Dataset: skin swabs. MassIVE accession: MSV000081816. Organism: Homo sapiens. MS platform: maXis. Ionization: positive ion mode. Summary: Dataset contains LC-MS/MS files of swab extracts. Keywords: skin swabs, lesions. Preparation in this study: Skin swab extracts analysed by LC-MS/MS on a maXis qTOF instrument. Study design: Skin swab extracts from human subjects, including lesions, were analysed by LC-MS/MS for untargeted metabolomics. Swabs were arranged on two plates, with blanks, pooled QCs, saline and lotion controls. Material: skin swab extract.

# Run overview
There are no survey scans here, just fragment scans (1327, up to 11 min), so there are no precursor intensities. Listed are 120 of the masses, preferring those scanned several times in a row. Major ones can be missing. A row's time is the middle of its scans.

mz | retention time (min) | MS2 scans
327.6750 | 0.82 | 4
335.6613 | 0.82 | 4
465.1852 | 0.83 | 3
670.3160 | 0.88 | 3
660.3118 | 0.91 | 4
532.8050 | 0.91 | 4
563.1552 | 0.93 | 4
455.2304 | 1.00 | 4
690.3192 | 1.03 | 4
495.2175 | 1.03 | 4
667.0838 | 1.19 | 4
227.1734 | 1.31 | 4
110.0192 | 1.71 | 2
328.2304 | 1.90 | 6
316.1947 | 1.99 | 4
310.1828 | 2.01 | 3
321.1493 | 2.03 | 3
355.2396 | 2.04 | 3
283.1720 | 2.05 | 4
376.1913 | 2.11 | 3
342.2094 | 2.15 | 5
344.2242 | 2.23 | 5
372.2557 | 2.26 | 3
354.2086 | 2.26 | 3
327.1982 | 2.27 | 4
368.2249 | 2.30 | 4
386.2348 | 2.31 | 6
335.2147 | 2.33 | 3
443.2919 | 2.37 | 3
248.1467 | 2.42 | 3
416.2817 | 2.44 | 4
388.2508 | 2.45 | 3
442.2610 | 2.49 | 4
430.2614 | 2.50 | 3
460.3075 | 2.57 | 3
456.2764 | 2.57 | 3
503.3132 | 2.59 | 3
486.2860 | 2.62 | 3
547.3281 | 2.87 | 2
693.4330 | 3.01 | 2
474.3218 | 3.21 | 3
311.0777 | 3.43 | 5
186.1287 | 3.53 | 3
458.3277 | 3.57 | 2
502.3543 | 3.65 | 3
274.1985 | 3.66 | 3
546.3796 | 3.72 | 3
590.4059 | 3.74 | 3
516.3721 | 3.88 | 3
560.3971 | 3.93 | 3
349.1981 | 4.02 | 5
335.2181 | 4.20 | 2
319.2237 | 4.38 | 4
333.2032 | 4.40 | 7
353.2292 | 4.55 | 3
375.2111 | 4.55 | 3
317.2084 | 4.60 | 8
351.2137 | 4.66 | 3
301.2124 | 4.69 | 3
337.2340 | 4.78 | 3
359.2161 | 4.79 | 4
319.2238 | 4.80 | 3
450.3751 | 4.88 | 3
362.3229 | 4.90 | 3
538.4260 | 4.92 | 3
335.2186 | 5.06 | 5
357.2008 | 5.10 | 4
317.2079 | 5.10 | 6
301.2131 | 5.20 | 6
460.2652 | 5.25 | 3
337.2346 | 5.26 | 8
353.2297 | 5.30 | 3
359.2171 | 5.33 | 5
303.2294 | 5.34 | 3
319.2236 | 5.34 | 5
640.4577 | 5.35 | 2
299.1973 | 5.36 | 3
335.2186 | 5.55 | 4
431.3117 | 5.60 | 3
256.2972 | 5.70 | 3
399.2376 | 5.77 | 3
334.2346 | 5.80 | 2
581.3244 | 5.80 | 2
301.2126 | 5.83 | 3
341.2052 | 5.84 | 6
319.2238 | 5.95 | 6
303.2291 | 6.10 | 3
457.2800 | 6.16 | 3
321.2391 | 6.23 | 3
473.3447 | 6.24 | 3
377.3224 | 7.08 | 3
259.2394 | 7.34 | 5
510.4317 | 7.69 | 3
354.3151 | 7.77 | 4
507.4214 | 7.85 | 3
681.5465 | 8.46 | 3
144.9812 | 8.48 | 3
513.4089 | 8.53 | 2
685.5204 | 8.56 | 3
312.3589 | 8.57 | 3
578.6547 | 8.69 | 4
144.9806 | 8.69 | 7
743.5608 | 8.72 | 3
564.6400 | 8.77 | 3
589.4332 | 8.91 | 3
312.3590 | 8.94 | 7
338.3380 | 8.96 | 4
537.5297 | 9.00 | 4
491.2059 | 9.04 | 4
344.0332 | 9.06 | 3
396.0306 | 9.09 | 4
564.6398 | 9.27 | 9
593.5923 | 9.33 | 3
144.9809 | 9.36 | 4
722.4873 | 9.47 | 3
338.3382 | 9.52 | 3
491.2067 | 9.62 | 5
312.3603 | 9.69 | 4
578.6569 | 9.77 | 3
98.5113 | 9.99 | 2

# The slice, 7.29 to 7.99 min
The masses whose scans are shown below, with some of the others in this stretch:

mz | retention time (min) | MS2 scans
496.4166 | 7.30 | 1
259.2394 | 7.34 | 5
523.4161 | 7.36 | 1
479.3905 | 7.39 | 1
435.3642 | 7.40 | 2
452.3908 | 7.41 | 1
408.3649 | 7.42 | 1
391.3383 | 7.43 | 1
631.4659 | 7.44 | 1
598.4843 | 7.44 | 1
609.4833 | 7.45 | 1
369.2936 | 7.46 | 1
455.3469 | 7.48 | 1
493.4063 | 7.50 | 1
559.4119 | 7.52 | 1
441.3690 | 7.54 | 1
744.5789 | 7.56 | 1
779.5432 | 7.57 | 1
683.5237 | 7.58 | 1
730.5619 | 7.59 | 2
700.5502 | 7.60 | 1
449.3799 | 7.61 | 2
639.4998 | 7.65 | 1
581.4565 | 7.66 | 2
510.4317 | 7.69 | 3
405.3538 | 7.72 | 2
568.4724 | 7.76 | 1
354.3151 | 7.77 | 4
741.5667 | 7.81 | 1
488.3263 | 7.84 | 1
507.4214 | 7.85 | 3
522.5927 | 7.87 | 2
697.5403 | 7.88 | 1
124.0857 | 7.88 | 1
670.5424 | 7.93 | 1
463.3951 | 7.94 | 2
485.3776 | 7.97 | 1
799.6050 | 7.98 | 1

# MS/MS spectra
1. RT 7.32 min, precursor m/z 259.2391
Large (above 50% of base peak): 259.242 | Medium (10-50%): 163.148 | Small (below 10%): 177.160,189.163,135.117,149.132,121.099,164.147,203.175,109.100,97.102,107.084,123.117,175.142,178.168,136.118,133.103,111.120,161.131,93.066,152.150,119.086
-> Ion formula C19H31+; adduct and structure open. Confidence 0.99.
Peak assignments:
97.102: C7H13+
107.084: C8H11+
109.100: C8H13+
119.086: C9H11+
123.117: C9H15+
133.103: C10H13+
135.117: C10H15+
149.132: C11H17+
161.131: C12H17+ (C7H14 lost)
163.148: C12H19+ (C7H12 lost)
189.163: C14H21+ (C5H10 lost)
259.242: C19H31+ precursor

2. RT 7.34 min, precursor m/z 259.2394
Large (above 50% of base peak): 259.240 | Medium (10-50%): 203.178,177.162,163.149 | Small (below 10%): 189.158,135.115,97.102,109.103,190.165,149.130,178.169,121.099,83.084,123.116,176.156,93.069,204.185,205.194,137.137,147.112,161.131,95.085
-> Ion formula C19H31+; adduct and structure open. Confidence 1.00.
Peak assignments:
83.084: C6H11+
93.069: C7H9+
95.085: C7H11+
97.102: C7H13+
109.103: C8H13+
123.116: C9H15+
135.115: C10H15+
149.130: C11H17+
161.131: C12H17+ (C7H14 lost)
163.149: C12H19+ (C7H12 lost)
177.162: C13H21+ (C6H10 lost)
203.178: C15H23+ (C4H8 lost)
205.194: C15H25+ (C4H6 lost)
259.240: C19H31+ precursor

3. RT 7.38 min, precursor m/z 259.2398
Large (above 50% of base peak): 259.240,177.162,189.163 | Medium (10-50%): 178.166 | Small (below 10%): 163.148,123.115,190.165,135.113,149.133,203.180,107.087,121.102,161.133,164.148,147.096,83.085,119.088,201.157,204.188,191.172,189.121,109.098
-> Ion formula C19H31+; adduct and structure open. Confidence 1.00.
Peak assignments:
107.087: C8H11+
121.102: C9H13+
149.133: C11H17+
163.148: C12H19+ (C7H12 lost)
177.162: C13H21+ (C6H10 lost)
189.163: C14H21+ (C5H10 lost)
203.180: C15H23+ (C4H8 lost)
259.240: C19H31+ precursor
Candidates, with the chance of each:
5alpha-Androstan-3beta-ol, CC12CCCC1C1CCC3CC(O)CCC3(C)C1CC2 as [M+H-H2O]+ (0.08)
CCCC=CC=C(C)C=CC1=C(C)CCCC1(C)C as [M+H]+ (0.05)
something else (0.87)

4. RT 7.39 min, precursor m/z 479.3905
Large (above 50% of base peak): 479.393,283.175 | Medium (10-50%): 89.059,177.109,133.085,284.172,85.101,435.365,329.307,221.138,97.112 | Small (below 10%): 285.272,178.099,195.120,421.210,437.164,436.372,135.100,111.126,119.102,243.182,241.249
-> Tentative composition C26H55O7+. Confidence 0.58.
Peak assignments:
85.101: C6H13+
135.100: C6H15O3+
195.120: C8H19O5+
283.175: C12H27O7+
329.307: C20H41O3+
435.365: C24H51O6+ (C2H4O lost)
479.393: C26H55O7+ precursor
Candidates for C26H54O7 [M+H]+, with the chance of each:
3,6,9,12,15,18-Hexaoxadotriacontan-1-ol, CCCCCCCCCCCCCCOCCOCCOCCOCCOCCOCCO (0.38)
something else (0.62)

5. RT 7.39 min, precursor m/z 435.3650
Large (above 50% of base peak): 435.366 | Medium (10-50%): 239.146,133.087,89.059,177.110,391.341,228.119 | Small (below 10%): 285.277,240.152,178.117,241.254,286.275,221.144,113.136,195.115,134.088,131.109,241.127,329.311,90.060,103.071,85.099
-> Likely formula C24H50O6 ([M+H]+, ion C24H51O6+). Confidence 0.93.
Peak assignments:
239.146: C10H23O6+
241.254: C16H33O+
285.277: C18H37O2+
391.341: C22H47O5+ (C2H4O lost)
435.366: C24H51O6+ precursor
Candidates for C24H50O6 [M+H]+, with the chance of each:
CCCCCCCCCCCCCCOCCOCCOCCOCCOCCO (0.47)
something else (0.53)

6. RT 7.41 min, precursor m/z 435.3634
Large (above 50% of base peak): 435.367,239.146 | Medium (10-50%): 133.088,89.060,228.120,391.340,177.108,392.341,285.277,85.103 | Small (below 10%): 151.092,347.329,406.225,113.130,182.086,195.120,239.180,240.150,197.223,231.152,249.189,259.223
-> Likely formula C24H50O6 ([M+H]+, ion C24H51O6+). This scan alone may not settle the call. Confidence 0.78.
Peak assignments:
85.103: C6H13+
195.120: C8H19O5+
239.146: C10H23O6+
285.277: C18H37O2+
391.340: C22H47O5+ (C2H4O lost)
435.367: C24H51O6+ precursor
Candidates for C24H50O6 [M+H]+, with the chance of each:
CCCCCCCCCCCCCCOCCOCCOCCOCCOCCO (0.30)
CCCCCCCCOCCOCCOCCOCCOCCOCCCCCC (0.18)
CCCCCCCOCCOCCOCCOCCOCCOCCCCCCC (0.08)
CCCCCCCCCCOCCOCCOCCOCCOCCOCCCC (0.03)
something else (0.41)

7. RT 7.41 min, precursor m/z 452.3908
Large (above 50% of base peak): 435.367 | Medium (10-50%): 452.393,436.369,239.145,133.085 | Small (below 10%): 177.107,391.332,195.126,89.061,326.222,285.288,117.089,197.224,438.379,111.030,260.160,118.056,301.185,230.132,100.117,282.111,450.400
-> Appears at about the same time as scan 5, and the two masses fit one molecule, C24H50O6, as [M+H]+ there and [M+NH4]+ here. Tentatively CCCCCCCCCCCCCCOCCOCCOCCOCCOCCO or a related isomer (C24H50O6, [M+NH4]+). Confidence 0.50.
Peak assignments:
435.367: C24H51O6+ (NH3 lost)
452.393: C24H54NO6+ precursor

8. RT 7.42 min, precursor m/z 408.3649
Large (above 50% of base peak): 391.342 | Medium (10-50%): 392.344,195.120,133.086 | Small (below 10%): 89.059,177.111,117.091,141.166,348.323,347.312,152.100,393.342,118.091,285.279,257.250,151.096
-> Tentatively 2-[2-[2-(2-tetradecoxyethoxy)ethoxy]ethoxy]ethanol, CCCCCCCCCCCCCCOCCOCCOCCOCCO or a related isomer (C22H46O5, [M+NH4]+). Confidence 0.61.
Peak assignments:
117.091: C6H13O2+
391.342: C22H47O5+ (NH3 lost)

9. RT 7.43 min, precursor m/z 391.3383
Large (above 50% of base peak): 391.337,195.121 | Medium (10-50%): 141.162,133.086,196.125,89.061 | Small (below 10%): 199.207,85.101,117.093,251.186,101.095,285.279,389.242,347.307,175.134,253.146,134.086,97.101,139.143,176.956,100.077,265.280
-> Comes out with scan 8, and together they fit one molecule, C22H46O5, as [M+NH4]+ there and [M+H]+ here. The ion is then C22H47O5+.
Peak assignments:
85.101: C6H13+
97.101: C7H13+
101.095: C6H13O+
117.093: C6H13O2+
141.162: C10H21+
175.134: C9H19O3+
195.121: C8H19O5+
199.207: C13H27O+
251.186: C12H27O5+
285.279: C18H37O2+
391.337: C22H47O5+ precursor
Candidates for C22H46O5 [M+H]+, with the chance of each:
2-[2-[2-(2-tetradecoxyethoxy)ethoxy]ethoxy]ethanol, CCCCCCCCCCCCCCOCCOCCOCCOCCO (0.38)
2-[2-[2-(2-tetradecan-6-yloxyethoxy)ethoxy]ethoxy]ethanol, CCCCCCCCC(CCCCC)OCCOCCOCCOCCO (0.04)
2-[2-[2-(2-tetradecan-7-yloxyethoxy)ethoxy]ethoxy]ethanol, CCCCCCCC(CCCCCC)OCCOCCOCCOCCO (0.03)
something else (0.55)

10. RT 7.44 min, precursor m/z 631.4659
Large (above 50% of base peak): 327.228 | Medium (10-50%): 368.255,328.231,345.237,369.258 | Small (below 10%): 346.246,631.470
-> Tentative composition C40H64NaO4+. Confidence 0.85.
Peak assignments:
345.237: C20H34NaO3+
631.470: C40H64NaO4+ precursor

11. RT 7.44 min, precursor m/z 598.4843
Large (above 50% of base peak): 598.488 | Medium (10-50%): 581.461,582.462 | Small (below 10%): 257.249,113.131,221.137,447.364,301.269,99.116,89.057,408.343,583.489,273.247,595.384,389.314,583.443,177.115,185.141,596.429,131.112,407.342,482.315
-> Tentative composition C31H68NO9+. This scan alone may not settle the call. Confidence 0.58.
Peak assignments:
99.116: C7H15+
113.131: C8H17+
257.249: C16H33O2+
581.461: C31H65O9+ (NH3 lost)
598.488: C31H68NO9+ precursor

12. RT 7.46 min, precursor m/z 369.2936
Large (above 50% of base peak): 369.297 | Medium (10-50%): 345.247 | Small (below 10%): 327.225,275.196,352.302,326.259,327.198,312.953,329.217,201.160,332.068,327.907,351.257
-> Tentative composition C20H42NaO4+. Another ion of the same compound would help confirm this.

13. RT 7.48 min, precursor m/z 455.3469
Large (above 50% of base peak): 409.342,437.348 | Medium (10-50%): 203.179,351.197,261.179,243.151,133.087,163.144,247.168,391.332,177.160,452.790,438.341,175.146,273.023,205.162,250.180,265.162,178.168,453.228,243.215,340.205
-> Ion formula C30H47O3+; adduct and structure open. This scan alone may not settle the call. Some main peaks are unassigned, so the spectrum may be mixed.

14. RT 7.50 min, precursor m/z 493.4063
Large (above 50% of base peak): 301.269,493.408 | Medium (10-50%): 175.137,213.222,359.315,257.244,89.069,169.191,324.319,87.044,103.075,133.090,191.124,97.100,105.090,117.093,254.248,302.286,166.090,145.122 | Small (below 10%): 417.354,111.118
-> Low-mass fragments fit 111.118 C8H15+, 105.090 C5H13O2+, 97.100 C7H13+, 87.044 C4H7O2+.

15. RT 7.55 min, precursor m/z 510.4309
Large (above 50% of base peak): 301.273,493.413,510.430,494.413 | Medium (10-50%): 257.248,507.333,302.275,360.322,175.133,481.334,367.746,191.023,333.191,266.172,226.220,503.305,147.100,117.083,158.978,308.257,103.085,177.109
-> Tentative composition C27H60NO7+. This scan alone may not settle the call.

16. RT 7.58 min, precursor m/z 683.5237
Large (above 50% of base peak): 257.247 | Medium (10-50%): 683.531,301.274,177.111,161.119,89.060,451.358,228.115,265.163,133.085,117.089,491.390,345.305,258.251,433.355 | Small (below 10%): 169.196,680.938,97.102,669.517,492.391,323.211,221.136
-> Low-mass fragments fit 169.196 C12H25+, 97.102 C7H13+, 89.060 C4H9O2+.

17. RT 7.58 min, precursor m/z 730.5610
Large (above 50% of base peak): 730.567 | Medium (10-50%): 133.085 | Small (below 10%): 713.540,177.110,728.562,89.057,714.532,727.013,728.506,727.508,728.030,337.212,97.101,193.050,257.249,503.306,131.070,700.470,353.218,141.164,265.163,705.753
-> Precursor loses NH3 to 713.540. Low-mass fragments fit 141.164 C10H21+, 97.101 C7H13+.

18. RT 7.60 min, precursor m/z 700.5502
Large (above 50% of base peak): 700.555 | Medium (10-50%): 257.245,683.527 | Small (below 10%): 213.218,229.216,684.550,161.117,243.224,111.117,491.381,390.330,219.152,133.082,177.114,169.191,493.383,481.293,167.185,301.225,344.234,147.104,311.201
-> Precursor loses NH3 to 683.527. Low-mass fragments fit 111.117 C8H15+.

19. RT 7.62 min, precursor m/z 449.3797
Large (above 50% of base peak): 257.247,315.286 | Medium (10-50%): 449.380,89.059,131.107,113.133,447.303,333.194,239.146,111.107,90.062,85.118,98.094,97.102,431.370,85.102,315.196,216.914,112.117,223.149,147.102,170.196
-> Precursor loses H2O to 431.370. Low-mass fragments fit 113.133 C8H17+, 97.102 C7H13+, 89.059 C4H9O2+, 85.102 C6H13+. Formula candidates: C25H53O6+ 0.49.

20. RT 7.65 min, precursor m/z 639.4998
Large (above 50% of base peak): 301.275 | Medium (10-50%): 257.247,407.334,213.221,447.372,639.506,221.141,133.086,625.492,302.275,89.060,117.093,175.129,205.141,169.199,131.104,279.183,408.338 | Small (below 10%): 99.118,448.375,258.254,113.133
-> Tentative composition C34H71O10+. Confidence 0.51.
Peak assignments:
99.118: C7H15+
113.133: C8H17+
205.141: C10H21O4+
213.221: C14H29O+
257.247: C16H33O2+
279.183: C13H27O6+
301.275: C18H37O3+
407.334: C22H47O6+
447.372: C25H51O6+
625.492: C33H69O10+ (CH2 lost)
639.506: C34H71O10+ precursor
Candidates for C34H70O10 [M+H]+, with the chance of each:
CCCCCCCCCCCCCCCCOCCOCCOCCOCCOCCOCCOCCOCCOCCO (0.05)
CCCCCCCCCCCCOCCOCCOCCOCCOCCOC(C)COC(C)COC(C)COC(C)CO (0.05)
something else (0.90)

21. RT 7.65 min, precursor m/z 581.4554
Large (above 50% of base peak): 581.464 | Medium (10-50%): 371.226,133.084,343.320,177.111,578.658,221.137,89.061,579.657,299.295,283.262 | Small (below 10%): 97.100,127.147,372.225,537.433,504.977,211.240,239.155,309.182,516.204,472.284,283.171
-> Likely formula C31H64O9 ([M+H]+, ion C31H65O9+). Confidence 0.82. Likely class: Organooxygen compounds. This scan alone may not settle the call.
Peak assignments:
97.100: C7H13+
127.147: C9H19+
211.240: C15H31+
283.262: C18H35O2+
299.295: C19H39O2+
343.320: C21H43O3+
371.226: C16H35O9+
537.433: C29H61O8+ (C2H4O lost)
581.464: C31H65O9+ precursor
Candidates for C31H64O9 [M+H]+, with the chance of each:
CCCCCCCCCCCCCCCOCCOCCOCCOCCOCCOCCOCCOCCO (0.23)
something else (0.77)

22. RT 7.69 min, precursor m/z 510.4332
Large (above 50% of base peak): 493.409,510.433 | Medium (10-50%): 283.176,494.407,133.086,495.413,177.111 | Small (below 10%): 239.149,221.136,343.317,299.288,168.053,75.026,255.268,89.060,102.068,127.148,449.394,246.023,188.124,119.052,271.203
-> Ion formula C27H60NO7+; adduct and structure open. Confidence 0.99.
Peak assignments:
239.149: C10H23O6+
283.176: C12H27O7+
493.409: C27H57O7+ (NH3 lost)
494.407: C26H56NO7+ (CH4 lost)
510.433: C27H60NO7+ precursor

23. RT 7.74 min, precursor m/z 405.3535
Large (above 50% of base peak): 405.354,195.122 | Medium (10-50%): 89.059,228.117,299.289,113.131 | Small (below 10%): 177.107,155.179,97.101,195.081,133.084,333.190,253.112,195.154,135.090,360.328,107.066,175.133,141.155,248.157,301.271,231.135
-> Likely formula C23H48O5 ([M+H]+, ion C23H49O5+). This scan alone may not settle the call. Confidence 0.70.
Peak assignments:
97.101: C7H13+
113.131: C8H17+
155.179: C11H23+
175.133: C9H19O3+
195.122: C8H19O5+
301.271: C18H37O3+
405.354: C23H49O5+ precursor
Candidates for C23H48O5 [M+H]+, with the chance of each:
2-[2-[2-(2-pentadecoxyethoxy)ethoxy]ethoxy]ethanol, CCCCCCCCCCCCCCCOCCOCCOCCOCCO (0.27)
something else (0.73)

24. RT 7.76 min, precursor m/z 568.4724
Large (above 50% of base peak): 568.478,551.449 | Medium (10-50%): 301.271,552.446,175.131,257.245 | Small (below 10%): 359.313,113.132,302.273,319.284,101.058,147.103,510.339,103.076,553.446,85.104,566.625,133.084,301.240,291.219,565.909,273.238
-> Precursor loses NH3 to 551.449. Low-mass fragments fit 113.132 C8H17+.

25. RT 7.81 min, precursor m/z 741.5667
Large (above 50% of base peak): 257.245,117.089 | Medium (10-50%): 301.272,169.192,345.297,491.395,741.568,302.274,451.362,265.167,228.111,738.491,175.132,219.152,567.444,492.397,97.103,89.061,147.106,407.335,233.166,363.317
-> Low-mass fragments fit 89.061 C4H9O2+.

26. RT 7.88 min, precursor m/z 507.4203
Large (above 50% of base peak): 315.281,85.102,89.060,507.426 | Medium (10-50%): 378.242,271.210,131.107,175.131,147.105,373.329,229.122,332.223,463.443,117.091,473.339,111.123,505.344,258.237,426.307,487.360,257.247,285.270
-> Low-mass fragments fit 89.060 C4H9O2+, 85.102 C6H13+.

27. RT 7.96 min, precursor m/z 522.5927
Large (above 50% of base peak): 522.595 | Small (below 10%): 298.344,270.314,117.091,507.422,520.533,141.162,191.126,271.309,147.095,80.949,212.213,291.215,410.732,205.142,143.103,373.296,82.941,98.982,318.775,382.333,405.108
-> Tentative composition C36H76N+. This scan alone may not settle the call.

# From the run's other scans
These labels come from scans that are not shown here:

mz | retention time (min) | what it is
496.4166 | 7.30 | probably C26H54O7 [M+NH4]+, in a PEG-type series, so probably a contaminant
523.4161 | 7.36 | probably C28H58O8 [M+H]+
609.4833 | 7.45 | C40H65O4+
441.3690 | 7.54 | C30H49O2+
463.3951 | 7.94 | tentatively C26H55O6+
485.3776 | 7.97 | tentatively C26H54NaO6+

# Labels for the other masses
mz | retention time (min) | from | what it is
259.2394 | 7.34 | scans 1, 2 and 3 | C19H31+
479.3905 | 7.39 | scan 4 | tentatively C26H55O7+
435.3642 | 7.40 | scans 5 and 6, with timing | probably [M+H]+ of the molecule that gives 452.3908 (tentatively CCCCCCCCCCCCCCOCCOCCOCCOCCOCCO or an isomer), usually a lab contaminant
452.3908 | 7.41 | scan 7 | tentatively CCCCCCCCCCCCCCOCCOCCOCCOCCOCCO or an isomer, C24H50O6 [M+NH4]+, usually a lab contaminant
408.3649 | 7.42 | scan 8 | tentatively 2-[2-[2-(2-tetradecoxyethoxy)ethoxy]ethoxy]ethanol or an isomer, C22H46O5 [M+NH4]+, usually a lab contaminant
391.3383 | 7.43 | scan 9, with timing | probably [M+H]+ of the molecule that gives 408.3649 (C22H46O5), usually a lab contaminant
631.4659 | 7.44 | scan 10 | tentatively C40H64NaO4+
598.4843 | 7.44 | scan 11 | tentatively C31H68NO9+
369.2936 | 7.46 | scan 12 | tentatively C20H42NaO4+
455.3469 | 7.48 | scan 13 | probably C30H47O3+ (the spectrum may be mixed)
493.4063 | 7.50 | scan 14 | unlabelled
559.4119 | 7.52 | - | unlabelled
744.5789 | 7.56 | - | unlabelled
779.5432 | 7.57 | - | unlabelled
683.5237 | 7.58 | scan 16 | unlabelled
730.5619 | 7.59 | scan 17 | unlabelled
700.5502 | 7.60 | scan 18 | unlabelled
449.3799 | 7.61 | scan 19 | unlabelled
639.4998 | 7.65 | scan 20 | tentatively C34H71O10+
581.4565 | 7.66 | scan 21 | probably C31H64O9 [M+H]+
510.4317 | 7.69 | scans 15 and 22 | tentatively C27H60NO7+
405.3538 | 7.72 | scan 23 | probably C23H48O5 [M+H]+
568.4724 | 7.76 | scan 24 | unlabelled
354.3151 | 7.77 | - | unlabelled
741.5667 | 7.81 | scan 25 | unlabelled
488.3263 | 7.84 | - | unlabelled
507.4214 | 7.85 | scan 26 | unlabelled
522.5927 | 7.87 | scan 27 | tentatively C36H76N+
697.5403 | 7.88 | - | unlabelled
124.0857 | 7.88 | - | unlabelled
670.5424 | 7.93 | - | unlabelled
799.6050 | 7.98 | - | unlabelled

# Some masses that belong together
- At 7.41 min, 2 masses probably come from one molecule, tentatively CCCCCCCCCCCCCCOCCOCCOCCOCCOCCO or an isomer (C24H50O6), usually a lab contaminant: 452.3908 [M+NH4]+ and 435.3642 [M+H]+.
- At 7.42 min, 2 masses probably come from one molecule, tentatively 2-[2-[2-(2-tetradecoxyethoxy)ethoxy]ethoxy]ethanol or an isomer (C22H46O5), usually a lab contaminant: 408.3649 [M+NH4]+ and 391.3383 [M+H]+.